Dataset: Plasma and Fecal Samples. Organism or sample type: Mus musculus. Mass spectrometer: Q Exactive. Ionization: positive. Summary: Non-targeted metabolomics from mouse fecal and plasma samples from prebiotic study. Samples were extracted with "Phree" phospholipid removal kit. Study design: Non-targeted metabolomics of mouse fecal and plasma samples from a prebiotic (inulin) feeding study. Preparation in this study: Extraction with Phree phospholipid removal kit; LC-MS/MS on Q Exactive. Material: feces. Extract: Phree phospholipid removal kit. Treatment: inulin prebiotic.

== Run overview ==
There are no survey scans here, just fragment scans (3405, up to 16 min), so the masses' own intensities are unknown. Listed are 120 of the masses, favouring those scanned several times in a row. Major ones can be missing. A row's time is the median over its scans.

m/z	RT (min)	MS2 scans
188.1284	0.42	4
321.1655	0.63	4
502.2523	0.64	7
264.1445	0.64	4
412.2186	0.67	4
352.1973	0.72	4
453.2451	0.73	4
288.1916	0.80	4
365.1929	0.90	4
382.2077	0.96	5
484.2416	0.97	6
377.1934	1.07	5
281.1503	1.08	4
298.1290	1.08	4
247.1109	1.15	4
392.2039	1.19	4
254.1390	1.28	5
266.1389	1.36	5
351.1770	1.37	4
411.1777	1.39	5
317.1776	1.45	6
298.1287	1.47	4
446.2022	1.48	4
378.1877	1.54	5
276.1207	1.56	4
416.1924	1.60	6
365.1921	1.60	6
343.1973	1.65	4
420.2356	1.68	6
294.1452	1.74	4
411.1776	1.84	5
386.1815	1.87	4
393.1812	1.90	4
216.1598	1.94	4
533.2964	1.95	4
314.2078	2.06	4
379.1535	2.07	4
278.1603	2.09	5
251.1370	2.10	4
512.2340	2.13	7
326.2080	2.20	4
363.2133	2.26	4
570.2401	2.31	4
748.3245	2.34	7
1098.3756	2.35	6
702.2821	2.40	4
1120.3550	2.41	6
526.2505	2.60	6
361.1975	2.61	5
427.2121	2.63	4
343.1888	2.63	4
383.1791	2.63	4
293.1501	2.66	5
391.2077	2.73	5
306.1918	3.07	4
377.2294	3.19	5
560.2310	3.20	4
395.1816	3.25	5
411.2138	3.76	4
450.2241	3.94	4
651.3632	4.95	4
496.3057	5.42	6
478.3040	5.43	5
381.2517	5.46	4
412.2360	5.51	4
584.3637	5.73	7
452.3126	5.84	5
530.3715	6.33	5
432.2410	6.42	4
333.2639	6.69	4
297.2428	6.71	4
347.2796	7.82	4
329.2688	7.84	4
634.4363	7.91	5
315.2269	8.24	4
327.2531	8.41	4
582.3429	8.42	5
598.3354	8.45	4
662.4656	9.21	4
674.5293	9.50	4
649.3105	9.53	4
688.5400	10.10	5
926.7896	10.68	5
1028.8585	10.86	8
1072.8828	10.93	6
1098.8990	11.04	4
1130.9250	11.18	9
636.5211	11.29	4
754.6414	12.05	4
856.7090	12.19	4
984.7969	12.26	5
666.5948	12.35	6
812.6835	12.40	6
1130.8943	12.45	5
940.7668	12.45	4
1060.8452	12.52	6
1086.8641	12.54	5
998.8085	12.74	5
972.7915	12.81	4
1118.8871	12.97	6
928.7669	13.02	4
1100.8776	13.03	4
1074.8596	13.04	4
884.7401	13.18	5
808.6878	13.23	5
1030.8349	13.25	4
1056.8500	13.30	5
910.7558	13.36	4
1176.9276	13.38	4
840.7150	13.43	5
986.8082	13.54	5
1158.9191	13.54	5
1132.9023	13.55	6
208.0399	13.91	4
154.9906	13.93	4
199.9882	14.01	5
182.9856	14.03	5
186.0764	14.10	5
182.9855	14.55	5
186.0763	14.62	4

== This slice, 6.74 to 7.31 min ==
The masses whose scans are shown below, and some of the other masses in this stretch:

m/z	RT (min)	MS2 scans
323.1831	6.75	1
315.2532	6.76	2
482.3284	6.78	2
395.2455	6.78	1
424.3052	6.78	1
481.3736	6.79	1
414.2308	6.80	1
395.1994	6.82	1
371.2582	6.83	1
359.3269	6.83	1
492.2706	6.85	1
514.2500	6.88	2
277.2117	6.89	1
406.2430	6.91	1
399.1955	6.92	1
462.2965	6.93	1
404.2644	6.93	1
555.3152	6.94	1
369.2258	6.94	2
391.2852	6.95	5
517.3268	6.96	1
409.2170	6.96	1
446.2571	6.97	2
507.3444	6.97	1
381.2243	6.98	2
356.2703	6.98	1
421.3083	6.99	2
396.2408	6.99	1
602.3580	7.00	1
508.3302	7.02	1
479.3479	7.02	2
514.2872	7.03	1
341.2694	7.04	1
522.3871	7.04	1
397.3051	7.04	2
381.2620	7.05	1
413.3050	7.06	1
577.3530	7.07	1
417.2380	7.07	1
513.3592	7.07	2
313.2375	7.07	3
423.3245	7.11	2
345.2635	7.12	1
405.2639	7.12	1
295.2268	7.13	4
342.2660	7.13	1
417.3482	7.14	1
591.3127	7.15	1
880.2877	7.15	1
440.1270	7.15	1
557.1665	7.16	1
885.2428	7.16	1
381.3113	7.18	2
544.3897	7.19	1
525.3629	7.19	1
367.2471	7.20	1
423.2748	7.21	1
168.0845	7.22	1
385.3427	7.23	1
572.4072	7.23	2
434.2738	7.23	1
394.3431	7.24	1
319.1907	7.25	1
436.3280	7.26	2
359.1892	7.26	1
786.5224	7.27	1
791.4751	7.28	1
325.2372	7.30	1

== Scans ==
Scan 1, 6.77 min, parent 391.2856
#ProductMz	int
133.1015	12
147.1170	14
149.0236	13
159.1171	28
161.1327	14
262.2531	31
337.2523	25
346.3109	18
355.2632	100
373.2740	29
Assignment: Likely formula C24H38O4 ([M+H]+, ion C24H39O4+). Likely class: Steroids and steroid derivatives.
Annotated peaks: m/z 133.1015 C10H13+; m/z 147.1170 C11H15+; m/z 149.0236 C8H5O3+; m/z 159.1171 C12H15+; m/z 161.1327 C12H17+; m/z 337.2523 C24H33O+ (loss of 3 H2O); m/z 355.2632 C24H35O2+ (loss of 2 H2O); m/z 373.2740 C24H37O3+ (loss of H2O)
Chance of each structure for C24H38O4 [M+H]+: CC(CCC(=O)O)C1CCC2C3CC(=O)C4CC(O)CCC4(C)C3CCC12C 0.09; 3beta,7beta-Dihydroxychol-5-en-24-oic Acid, CC(CCC(=O)O)C1CCC2C3C(O)C=C4CC(O)CCC4(C)C3CCC12C 0.05; other 0.86

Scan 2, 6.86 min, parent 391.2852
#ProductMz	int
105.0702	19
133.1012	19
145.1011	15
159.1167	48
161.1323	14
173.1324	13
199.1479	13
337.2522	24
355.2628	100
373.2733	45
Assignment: The ion is C24H39O4+. Likely class: Steroids and steroid derivatives.
Annotated peaks: m/z 105.0702 C8H9+; m/z 133.1012 C10H13+; m/z 145.1011 C11H13+; m/z 159.1167 C12H15+; m/z 161.1323 C12H17+; m/z 173.1324 C13H17+; m/z 199.1479 C15H19+; m/z 337.2522 C24H33O+ (loss of 3 H2O); m/z 355.2628 C24H35O2+ (loss of 2 H2O); m/z 373.2733 C24H37O3+ (loss of H2O)

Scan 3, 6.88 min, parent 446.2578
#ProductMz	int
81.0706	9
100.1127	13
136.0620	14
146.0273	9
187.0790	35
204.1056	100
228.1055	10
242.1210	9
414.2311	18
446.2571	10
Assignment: Likely formula C22H39NO6S ([M+H]+, ion C22H40NO6S+). This scan alone may not settle the call.
Annotated peaks: m/z 81.0706 C6H9+; m/z 100.1127 C6H14N+; m/z 146.0273 C5H8NO2S+; m/z 187.0790 C9H15O2S+; m/z 204.1056 C9H18NO2S+; m/z 228.1055 C11H18NO2S+; m/z 242.1210 C12H20NO2S+; m/z 414.2311 C21H36NO5S+ (loss of CH4O); m/z 446.2571 C22H40NO6S+ (precursor)

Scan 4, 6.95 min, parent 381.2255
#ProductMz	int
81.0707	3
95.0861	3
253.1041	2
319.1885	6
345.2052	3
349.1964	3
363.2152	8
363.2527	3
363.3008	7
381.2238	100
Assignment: Neutral losses: H2O to 363.2152, 2 H2O to 345.2052. By mass alone: 95.0861 C7H11+, 81.0707 C6H9+. No formula scored well. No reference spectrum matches.

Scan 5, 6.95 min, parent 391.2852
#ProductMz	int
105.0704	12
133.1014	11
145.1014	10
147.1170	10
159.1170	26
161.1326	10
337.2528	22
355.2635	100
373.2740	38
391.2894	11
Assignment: The ion is C24H39O4+. Likely class: Steroids and steroid derivatives.
Annotated peaks: m/z 105.0704 C8H9+; m/z 133.1014 C10H13+; m/z 145.1014 C11H13+; m/z 147.1170 C11H15+; m/z 159.1170 C12H15+; m/z 161.1326 C12H17+; m/z 337.2528 C24H33O+ (loss of 3 H2O); m/z 355.2635 C24H35O2+ (loss of 2 H2O); m/z 373.2740 C24H37O3+ (loss of H2O); m/z 391.2894 C24H39O4+ (precursor)

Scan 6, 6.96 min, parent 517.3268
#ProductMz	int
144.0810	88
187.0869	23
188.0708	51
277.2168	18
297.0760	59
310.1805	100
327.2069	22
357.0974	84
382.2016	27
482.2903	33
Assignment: Likely formula C29H44N2O6 ([M+H]+, ion C29H45N2O6+). Likely class: Carboxylic acids and derivatives. This scan alone may not settle the call.
Annotated peaks: m/z 144.0810 C10H10N+; m/z 187.0869 C11H11N2O+; m/z 188.0708 C11H10NO2+; m/z 277.2168 C18H29O2+; m/z 310.1805 C20H24NO2+; m/z 327.2069 C20H27N2O2+; m/z 482.2903 C29H40NO5+ (loss of H2O + NH3)

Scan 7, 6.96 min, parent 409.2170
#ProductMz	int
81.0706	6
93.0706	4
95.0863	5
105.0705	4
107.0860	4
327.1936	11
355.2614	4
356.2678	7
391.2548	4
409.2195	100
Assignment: By mass alone: 107.0860 C8H11+, 105.0705 C8H9+, 95.0863 C7H11+, 93.0706 C7H9+, 81.0706 C6H9+. No formula scored well. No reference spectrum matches.

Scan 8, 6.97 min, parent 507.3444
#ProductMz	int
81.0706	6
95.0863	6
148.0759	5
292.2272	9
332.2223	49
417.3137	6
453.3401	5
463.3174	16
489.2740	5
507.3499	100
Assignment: By mass alone: 95.0863 C7H11+, 81.0706 C6H9+. Ranked ion formulas (unconfirmed): C28H47N2O6+ 0.14. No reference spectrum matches.

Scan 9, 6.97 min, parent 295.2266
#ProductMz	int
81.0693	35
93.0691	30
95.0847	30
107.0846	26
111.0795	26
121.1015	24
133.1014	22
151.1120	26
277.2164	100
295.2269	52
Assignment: The ion is C18H31O3+.
Annotated peaks: m/z 81.0693 C6H9+; m/z 93.0691 C7H9+; m/z 121.1015 C9H13+; m/z 133.1014 C10H13+; m/z 151.1120 C10H15O+; m/z 277.2164 C18H29O2+ (loss of H2O); m/z 295.2269 C18H31O3+ (precursor)

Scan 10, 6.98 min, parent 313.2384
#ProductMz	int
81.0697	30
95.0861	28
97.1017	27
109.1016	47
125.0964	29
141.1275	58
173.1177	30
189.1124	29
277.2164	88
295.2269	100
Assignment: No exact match. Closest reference: FA 18:2;O3 ([M+H-H2O]+ 311.2217), shifted by +2.0157 (+H2). That gives C18H33O4+. Treat the relationship as a lead only.
Annotated peaks: m/z 81.0697 C6H9+; m/z 95.0861 C7H11+; m/z 97.1017 C7H13+; m/z 109.1016 C8H13+; m/z 125.0964 C8H13O+; m/z 277.2164 C18H29O2+ (loss of 2 H2O); m/z 295.2269 C18H31O3+ (loss of H2O)

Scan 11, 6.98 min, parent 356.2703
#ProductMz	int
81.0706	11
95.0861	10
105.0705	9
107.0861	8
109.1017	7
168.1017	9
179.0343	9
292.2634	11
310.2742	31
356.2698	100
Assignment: By mass alone: 109.1017 C8H13+, 107.0861 C8H11+, 105.0705 C8H9+, 95.0861 C7H11+, 81.0706 C6H9+. No formula scored well. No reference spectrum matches.

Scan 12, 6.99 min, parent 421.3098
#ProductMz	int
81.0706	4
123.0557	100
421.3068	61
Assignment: By mass alone: 123.0557 C6H7N2O+. Ranked ion formulas (unconfirmed): C21H45N2O4S+ 0.14. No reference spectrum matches.

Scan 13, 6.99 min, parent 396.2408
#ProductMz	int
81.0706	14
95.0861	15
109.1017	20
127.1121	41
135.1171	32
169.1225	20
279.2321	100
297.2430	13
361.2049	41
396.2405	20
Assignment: Likely formula C18H34O6S ([M+NH4]+, ion C18H38NO6S+).
Annotated peaks: m/z 81.0706 C6H9+; m/z 95.0861 C7H11+; m/z 109.1017 C8H13+; m/z 127.1121 C8H15O+; m/z 135.1171 C10H15+; m/z 169.1225 C10H17O2+; m/z 297.2430 C18H33O3+; m/z 361.2049 C18H33O5S+ (loss of H2O + NH3); m/z 396.2405 C18H38NO6S+ (precursor)
Chance of each structure for C18H34O6S [M+NH4]+: 9-(3-heptyloxiran-2-yl)-9-sulfononanoic acid, CCCCCCCC1OC1C(CCCCCCCC(=O)O)S(=O)(=O)O 0.04; CCCCCCCC(=O)CC(CCCCCCCC(=O)O)S(=O)(=O)O (in silico) 0.04; CCCCCCCC(=O)C(CCCCCCCCC(=O)O)S(=O)(=O)O (in silico) 0.03; other 0.89

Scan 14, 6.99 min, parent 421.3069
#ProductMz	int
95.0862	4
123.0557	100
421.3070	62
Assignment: Ranked ion formulas (unconfirmed): C24H41N2O4+ 0.69. If right, neutral C24H40N2O4, [M+H]+. Under C24H41N2O4+: assigned ions: 123.0557 C6H7N2O+, 95.0862 C7H11+. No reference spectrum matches.

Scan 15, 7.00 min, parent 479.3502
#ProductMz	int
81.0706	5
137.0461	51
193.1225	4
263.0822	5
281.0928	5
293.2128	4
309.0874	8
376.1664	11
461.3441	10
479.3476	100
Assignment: By mass alone: 137.0461 C5H5N4O+, 81.0706 C6H9+. No formula scored well. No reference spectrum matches.

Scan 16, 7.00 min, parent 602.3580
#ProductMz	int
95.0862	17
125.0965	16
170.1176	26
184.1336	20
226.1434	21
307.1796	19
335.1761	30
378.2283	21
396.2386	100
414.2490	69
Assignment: Best ion formula, uncertain: C30H52NO11+.
Annotated peaks: m/z 95.0862 C7H11+; m/z 125.0965 C8H13O+; m/z 170.1176 C9H16NO2+; m/z 184.1336 C10H18NO2+; m/z 226.1434 C12H20NO3+; m/z 307.1796 C17H25NO4+•; m/z 378.2283 C21H32NO5+; m/z 396.2386 C21H34NO6+; m/z 414.2490 C21H36NO7+

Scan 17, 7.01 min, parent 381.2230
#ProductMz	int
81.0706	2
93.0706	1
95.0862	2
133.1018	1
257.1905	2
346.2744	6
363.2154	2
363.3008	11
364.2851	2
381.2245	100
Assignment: Best ion formula, uncertain: C19H34NaO6+.

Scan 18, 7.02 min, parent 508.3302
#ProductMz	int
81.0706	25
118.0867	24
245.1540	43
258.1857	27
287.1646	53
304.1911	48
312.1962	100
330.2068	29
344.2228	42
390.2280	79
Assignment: By mass alone: 118.0867 C5H12NO2+, 81.0706 C6H9+. No formula scored well. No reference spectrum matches.

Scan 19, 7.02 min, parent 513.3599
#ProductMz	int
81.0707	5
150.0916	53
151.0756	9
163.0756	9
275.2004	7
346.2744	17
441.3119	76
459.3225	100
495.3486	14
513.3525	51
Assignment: Neutral losses: H2O to 495.3486. By mass alone: 150.0916 C9H12NO+. No formula scored well. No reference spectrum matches.

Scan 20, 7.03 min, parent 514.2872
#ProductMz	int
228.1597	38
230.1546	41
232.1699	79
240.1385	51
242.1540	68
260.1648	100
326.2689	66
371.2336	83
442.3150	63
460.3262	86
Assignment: No formula scored well. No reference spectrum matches.

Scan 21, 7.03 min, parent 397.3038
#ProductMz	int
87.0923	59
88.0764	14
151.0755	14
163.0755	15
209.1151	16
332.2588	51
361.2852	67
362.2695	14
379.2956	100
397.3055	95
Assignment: Best ion formula, uncertain: C22H41N2O4+.
Annotated peaks: m/z 87.0923 C4H11N2+; m/z 88.0764 C4H10NO+; m/z 151.0755 C9H11O2+; m/z 163.0755 C10H11O2+; m/z 332.2588 C21H34NO2+; m/z 361.2852 C22H37N2O2+ (loss of 2 H2O); m/z 362.2695 C22H36NO3+ (loss of H2O + NH3); m/z 379.2956 C22H39N2O3+ (loss of H2O); m/z 397.3055 C22H41N2O4+ (precursor)

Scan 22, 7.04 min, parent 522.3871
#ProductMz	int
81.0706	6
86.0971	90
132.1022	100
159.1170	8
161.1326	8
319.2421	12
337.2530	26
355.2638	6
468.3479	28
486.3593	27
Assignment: By mass alone: 161.1326 C12H17+, 159.1170 C12H15+, 132.1022 C6H14NO2+, 86.0971 C5H12N+, 81.0706 C6H9+. Commonly read as 86.0971 (leucine or isoleucine immonium), though other structures fit. No formula scored well. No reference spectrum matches.

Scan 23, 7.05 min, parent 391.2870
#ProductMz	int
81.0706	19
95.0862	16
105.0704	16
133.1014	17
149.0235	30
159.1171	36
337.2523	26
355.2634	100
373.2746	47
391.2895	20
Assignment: Likely 12-Ketolithocholic acid, CC(CCC(=O)O)C1CCC2C3CCC4CC(O)CCC4(C)C3CC(=O)C12C or a close isomer (C24H38O4, [M+H]+). Likely class: Steroids and steroid derivatives.
Annotated peaks: m/z 81.0706 C6H9+; m/z 95.0862 C7H11+; m/z 105.0704 C8H9+; m/z 133.1014 C10H13+; m/z 149.0235 C8H5O3+; m/z 159.1171 C12H15+; m/z 337.2523 C24H33O+ (loss of 3 H2O); m/z 355.2634 C24H35O2+ (loss of 2 H2O); m/z 373.2746 C24H37O3+ (loss of H2O); m/z 391.2895 C24H39O4+ (precursor)
Chance of each structure for C24H38O4 [M+H]+: 12-Ketolithocholic acid, CC(CCC(=O)O)C1CCC2C3CCC4CC(O)CCC4(C)C3CC(=O)C12C 0.19; 3beta-Hydroxy-11-oxo-5beta-cholan-24-oic Acid, CC(CCC(=O)O)C1CCC2C3CCC4CC(O)CCC4(C)C3C(=O)CC12C 0.12; 3alpha,7beta-Dihydroxy-5beta-chol-22-en-24-oic Acid, CC(C=CC(=O)O)C1CCC2C3C(O)CC4CC(O)CCC4(C)C3CCC12C 0.06; 7beta-Hydroxy-12-oxo-5beta-cholan-24-oic Acid, CC(CCC(=O)O)C1CCC2C3C(O)CC4CCCCC4(C)C3CC(=O)C12C 0.05; other 0.58

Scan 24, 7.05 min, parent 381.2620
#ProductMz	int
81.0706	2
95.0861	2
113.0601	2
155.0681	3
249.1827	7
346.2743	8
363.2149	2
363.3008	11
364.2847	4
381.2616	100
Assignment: By mass alone: 113.0601 C6H9O2+, 95.0861 C7H11+, 81.0706 C6H9+. No formula scored well. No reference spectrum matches.

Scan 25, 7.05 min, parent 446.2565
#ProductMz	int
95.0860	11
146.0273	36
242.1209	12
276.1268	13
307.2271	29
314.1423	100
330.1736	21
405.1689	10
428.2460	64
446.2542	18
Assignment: Likely formula C22H39NO6S ([M+H]+, ion C22H40NO6S+).
Annotated peaks: m/z 95.0860 C7H11+; m/z 146.0273 C5H8NO2S+; m/z 242.1209 C12H20NO2S+; m/z 276.1268 C12H22NO4S+; m/z 307.2271 C19H31O3+; m/z 314.1423 C15H24NO4S+; m/z 330.1736 C16H28NO4S+; m/z 428.2460 C22H38NO5S+ (loss of H2O); m/z 446.2542 C22H40NO6S+ (precursor)

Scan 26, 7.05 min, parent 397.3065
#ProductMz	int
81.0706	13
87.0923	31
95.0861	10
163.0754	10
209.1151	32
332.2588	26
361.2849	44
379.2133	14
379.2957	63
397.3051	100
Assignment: Best ion formula, uncertain: C22H41N2O4+.
Annotated peaks: m/z 81.0706 C6H9+; m/z 87.0923 C4H11N2+; m/z 95.0861 C7H11+; m/z 163.0754 C10H11O2+; m/z 332.2588 C21H34NO2+; m/z 361.2849 C22H37N2O2+ (loss of 2 H2O); m/z 379.2957 C22H39N2O3+ (loss of H2O); m/z 397.3051 C22H41N2O4+ (precursor)

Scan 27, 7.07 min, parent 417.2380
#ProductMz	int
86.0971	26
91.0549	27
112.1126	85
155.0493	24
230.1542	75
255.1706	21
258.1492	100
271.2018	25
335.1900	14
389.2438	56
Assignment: Neutral losses: CO to 389.2438. By mass alone: 112.1126 C7H14N+, 91.0549 C7H7+, 86.0971 C5H12N+. Commonly read as 91.0549 (benzyl or tropylium), 86.0971 (leucine or isoleucine immonium), though other structures fit. Ranked ion formulas (unconfirmed): C23H33N2O5+ 0.45. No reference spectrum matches.

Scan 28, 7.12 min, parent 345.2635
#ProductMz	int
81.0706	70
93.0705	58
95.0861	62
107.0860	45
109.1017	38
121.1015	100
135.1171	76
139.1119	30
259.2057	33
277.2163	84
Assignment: Tentatively the lipid FA 18:1;O3 methyl ester (C19H36O5, [M+H]+).
Annotated peaks: m/z 81.0706 C6H9+; m/z 93.0705 C7H9+; m/z 95.0861 C7H11+; m/z 107.0860 C8H11+; m/z 109.1017 C8H13+; m/z 121.1015 C9H13+; m/z 135.1171 C10H15+; m/z 139.1119 C9H15O+; m/z 259.2057 C18H27O+; m/z 277.2163 C18H29O2+

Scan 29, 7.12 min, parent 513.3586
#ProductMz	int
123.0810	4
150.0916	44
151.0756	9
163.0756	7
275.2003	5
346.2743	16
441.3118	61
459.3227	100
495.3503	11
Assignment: Best ion formula, uncertain: C32H49O5+. The call may need more than this one scan.

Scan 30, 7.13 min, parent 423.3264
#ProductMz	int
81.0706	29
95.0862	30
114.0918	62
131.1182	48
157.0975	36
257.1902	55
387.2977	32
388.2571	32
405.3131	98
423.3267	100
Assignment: By mass alone: 157.0975 C7H13N2O2+, 131.1182 C6H15N2O+, 114.0918 C6H12NO+, 95.0862 C7H11+, 81.0706 C6H9+. No formula scored well. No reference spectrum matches.

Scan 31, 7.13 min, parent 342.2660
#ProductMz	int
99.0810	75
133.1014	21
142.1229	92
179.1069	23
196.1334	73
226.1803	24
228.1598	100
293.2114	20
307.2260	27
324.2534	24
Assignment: By mass alone: 142.1229 C8H16NO+, 133.1014 C10H13+, 99.0810 C6H11O+. No formula scored well. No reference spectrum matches.

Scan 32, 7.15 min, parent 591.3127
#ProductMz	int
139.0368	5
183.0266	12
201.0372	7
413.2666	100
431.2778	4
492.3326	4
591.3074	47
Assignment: Likely formula C30H48O10 ([M+Na]+, ion C30H48NaO10+). This scan alone may not settle the call.
Annotated peaks: m/z 139.0368 C5H8NaO3+; m/z 183.0266 C6H8NaO5+; m/z 201.0372 C6H10NaO6+; m/z 413.2666 C24H38NaO4+; m/z 431.2778 C24H40NaO5+

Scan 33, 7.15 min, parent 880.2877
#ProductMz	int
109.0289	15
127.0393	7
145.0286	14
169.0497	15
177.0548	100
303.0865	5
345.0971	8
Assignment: Tentatively COc1cc(C=CC(=O)OCC2OC(COC(C)=O)(OC3OC(COC(C)=O)C(O)C(OC(C)=O)C3OC(C)=O)C(OC(=O)C=Cc3ccc(O)c(OC)c3)C2O)ccc1O or a related isomer (C40H46O21, [M+NH4]+). Likely class: Carboxylic acids and derivatives.
Annotated peaks: m/z 109.0289 C6H5O2+; m/z 127.0393 C6H7O3+; m/z 145.0286 C9H5O2+; m/z 169.0497 C8H9O4+; m/z 177.0548 C10H9O3+; m/z 303.0865 C16H15O6+; m/z 345.0971 C18H17O7+

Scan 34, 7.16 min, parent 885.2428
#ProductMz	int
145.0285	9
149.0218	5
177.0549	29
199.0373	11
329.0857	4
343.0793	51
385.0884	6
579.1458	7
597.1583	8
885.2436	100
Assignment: Elutes with scan 33, and the two masses fit one molecule, C40H46O21, as [M+NH4]+ there and [M+Na]+ here. Tentatively COc1cc(C=CC(=O)OCC2OC(COC(C)=O)(OC3OC(COC(C)=O)C(O)C(OC(C)=O)C3OC(C)=O)C(OC(=O)C=Cc3ccc(O)c(OC)c3)C2O)ccc1O or a related isomer (C40H46O21, [M+Na]+). Likely class: Carboxylic acids and derivatives.
Annotated peaks: m/z 145.0285 C9H5O2+; m/z 149.0218 C6H6NaO3+; m/z 177.0549 C10H9O3+; m/z 199.0373 C10H8NaO3+; m/z 329.0857 C12H18NaO9+; m/z 343.0793 C16H16NaO7+; m/z 579.1458 C28H28NaO12+; m/z 597.1583 C28H30NaO13+; m/z 885.2436 C40H46NaO21+ (precursor)

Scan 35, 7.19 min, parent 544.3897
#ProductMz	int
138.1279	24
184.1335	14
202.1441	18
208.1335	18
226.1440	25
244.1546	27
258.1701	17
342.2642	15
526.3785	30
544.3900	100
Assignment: Neutral losses: H2O to 526.3785. By mass alone: 138.1279 C9H16N+. No formula scored well. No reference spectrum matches.

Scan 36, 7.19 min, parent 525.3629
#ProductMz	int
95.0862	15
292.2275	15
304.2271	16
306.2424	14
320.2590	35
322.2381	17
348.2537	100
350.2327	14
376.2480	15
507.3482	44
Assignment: By mass alone: 95.0862 C7H11+. No formula scored well. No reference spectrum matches.

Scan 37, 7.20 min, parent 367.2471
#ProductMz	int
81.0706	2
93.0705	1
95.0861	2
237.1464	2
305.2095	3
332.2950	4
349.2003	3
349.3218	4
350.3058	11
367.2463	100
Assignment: Best ion formula, uncertain: C19H36NaO5+. This ion alone may not settle the call.

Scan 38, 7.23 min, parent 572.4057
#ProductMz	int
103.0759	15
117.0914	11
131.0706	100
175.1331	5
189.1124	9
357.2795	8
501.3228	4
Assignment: By mass alone: 131.0706 C6H11O3+, 117.0914 C6H13O2+, 103.0759 C5H11O2+. Ranked ion formulas (unconfirmed): C33H54N3O5+ 0.35. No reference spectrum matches.

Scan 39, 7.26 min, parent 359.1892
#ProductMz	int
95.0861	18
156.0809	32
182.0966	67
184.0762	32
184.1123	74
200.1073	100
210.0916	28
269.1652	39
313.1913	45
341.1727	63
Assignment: By mass alone: 156.0809 C11H10N+, 95.0861 C7H11+. No formula scored well. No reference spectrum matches.

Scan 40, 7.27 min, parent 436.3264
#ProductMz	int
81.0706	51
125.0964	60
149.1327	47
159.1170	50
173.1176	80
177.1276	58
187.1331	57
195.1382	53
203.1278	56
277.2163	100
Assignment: Likely formula C22H42O7 ([M+NH4]+, ion C22H46NO7+).
Annotated peaks: m/z 81.0706 C6H9+; m/z 125.0964 C8H13O+; m/z 149.1327 C11H17+; m/z 159.1170 C12H15+; m/z 173.1176 C9H17O3+; m/z 177.1276 C12H17O+; m/z 187.1331 C10H19O3+; m/z 195.1382 C12H19O2+; m/z 203.1278 C10H19O4+

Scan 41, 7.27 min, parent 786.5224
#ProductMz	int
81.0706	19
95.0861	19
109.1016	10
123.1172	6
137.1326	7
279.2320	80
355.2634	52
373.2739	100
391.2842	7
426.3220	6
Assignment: By mass alone: 137.1326 C10H17+, 123.1172 C9H15+, 109.1016 C8H13+, 95.0861 C7H11+, 81.0706 C6H9+. No formula scored well. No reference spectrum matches.

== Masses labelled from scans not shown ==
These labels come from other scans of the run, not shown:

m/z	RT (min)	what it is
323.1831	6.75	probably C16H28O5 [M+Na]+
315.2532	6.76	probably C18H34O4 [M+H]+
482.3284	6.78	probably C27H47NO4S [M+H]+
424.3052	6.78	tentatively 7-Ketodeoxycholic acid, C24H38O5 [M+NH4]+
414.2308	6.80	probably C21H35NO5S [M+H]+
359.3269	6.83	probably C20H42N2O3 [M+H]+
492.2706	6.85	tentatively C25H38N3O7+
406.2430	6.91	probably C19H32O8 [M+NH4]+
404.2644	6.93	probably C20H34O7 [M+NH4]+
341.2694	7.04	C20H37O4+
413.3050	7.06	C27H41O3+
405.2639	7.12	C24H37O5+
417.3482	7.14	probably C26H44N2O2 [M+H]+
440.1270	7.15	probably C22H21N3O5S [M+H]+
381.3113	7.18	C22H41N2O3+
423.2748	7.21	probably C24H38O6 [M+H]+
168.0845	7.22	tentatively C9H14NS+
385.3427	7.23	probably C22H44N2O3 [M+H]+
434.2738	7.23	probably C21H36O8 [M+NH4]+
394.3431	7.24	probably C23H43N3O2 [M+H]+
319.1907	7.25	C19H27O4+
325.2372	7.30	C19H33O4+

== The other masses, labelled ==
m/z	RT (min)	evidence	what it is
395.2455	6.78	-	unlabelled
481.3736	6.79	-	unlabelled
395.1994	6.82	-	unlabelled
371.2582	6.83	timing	probably [M+H-2H2O]+ of the molecule that gives 424.3052 (tentatively 7-Ketodeoxycholic acid)
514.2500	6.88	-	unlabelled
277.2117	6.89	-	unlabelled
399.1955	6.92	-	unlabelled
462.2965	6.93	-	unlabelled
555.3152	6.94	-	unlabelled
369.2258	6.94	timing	probably [M+H-H2O]+ of the molecule that gives 404.2644 (C20H34O7)
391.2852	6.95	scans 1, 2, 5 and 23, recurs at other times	likely 12-Ketolithocholic acid or an isomer, C24H38O4 [M+H]+ (perhaps background, or a peak's tail)
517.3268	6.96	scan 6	probably C29H44N2O6 [M+H]+
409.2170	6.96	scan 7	unlabelled
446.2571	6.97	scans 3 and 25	probably C22H39NO6S [M+H]+
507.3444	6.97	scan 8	unlabelled
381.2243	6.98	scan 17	tentatively C19H34NaO6+
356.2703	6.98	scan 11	unlabelled
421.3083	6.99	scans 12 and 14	unlabelled
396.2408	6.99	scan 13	probably C18H34O6S [M+NH4]+
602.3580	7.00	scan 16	tentatively C30H52NO11+
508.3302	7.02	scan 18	unlabelled
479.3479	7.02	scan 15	unlabelled
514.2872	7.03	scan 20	unlabelled
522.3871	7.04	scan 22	unlabelled
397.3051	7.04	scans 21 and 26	tentatively C22H41N2O4+
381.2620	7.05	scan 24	unlabelled
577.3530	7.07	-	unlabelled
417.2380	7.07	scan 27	unlabelled
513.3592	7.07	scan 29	tentatively C32H49O5+
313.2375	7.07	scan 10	C18H33O4+
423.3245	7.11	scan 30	unlabelled
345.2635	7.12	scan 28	tentatively FA 18:1;O3 methyl ester, C19H36O5 [M+H]+
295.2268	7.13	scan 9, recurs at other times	C18H31O3+ (perhaps background, or a peak's tail)
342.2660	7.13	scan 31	unlabelled
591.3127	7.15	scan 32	probably C30H48O10 [M+Na]+
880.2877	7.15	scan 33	tentatively COc1cc(C=CC(=O)OCC2OC(COC(C)=O)(OC3OC(COC(C)=O)C(O)C(OC(C)=O)C3OC(C)=O)C(OC(=O)C=Cc3ccc(O)c(OC)c3)C2O)ccc1O or an isomer, C40H46O21 [M+NH4]+
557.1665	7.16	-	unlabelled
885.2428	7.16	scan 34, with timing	probably [M+Na]+ of the molecule that gives 880.2877 (C40H46O21)
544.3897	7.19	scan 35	unlabelled
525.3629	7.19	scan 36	unlabelled
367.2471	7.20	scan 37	tentatively C19H36NaO5+
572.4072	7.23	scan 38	unlabelled
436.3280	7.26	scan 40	probably C22H42O7 [M+NH4]+
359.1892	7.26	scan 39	unlabelled
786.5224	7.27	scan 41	unlabelled
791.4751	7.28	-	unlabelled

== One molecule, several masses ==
- At 6.78 min, 2 masses probably come from one molecule, tentatively 7-Ketodeoxycholic acid (C24H38O5): 424.3052 [M+NH4]+ and 371.2582 [M+H-2H2O]+.
- At 6.93 min, 2 masses probably come from one molecule, C20H34O7: 404.2644 [M+NH4]+ and 369.2258 [M+H-H2O]+.
- At 7.15 min, 2 masses probably come from one molecule, tentatively COc1cc(C=CC(=O)OCC2OC(COC(C)=O)(OC3OC(COC(C)=O)C(O)C(OC(C)=O)C3OC(C)=O)C(OC(=O)C=Cc3ccc(O)c(OC)c3)C2O)ccc1O or an isomer (C40H46O21): 880.2877 [M+NH4]+ and 885.2428 [M+Na]+.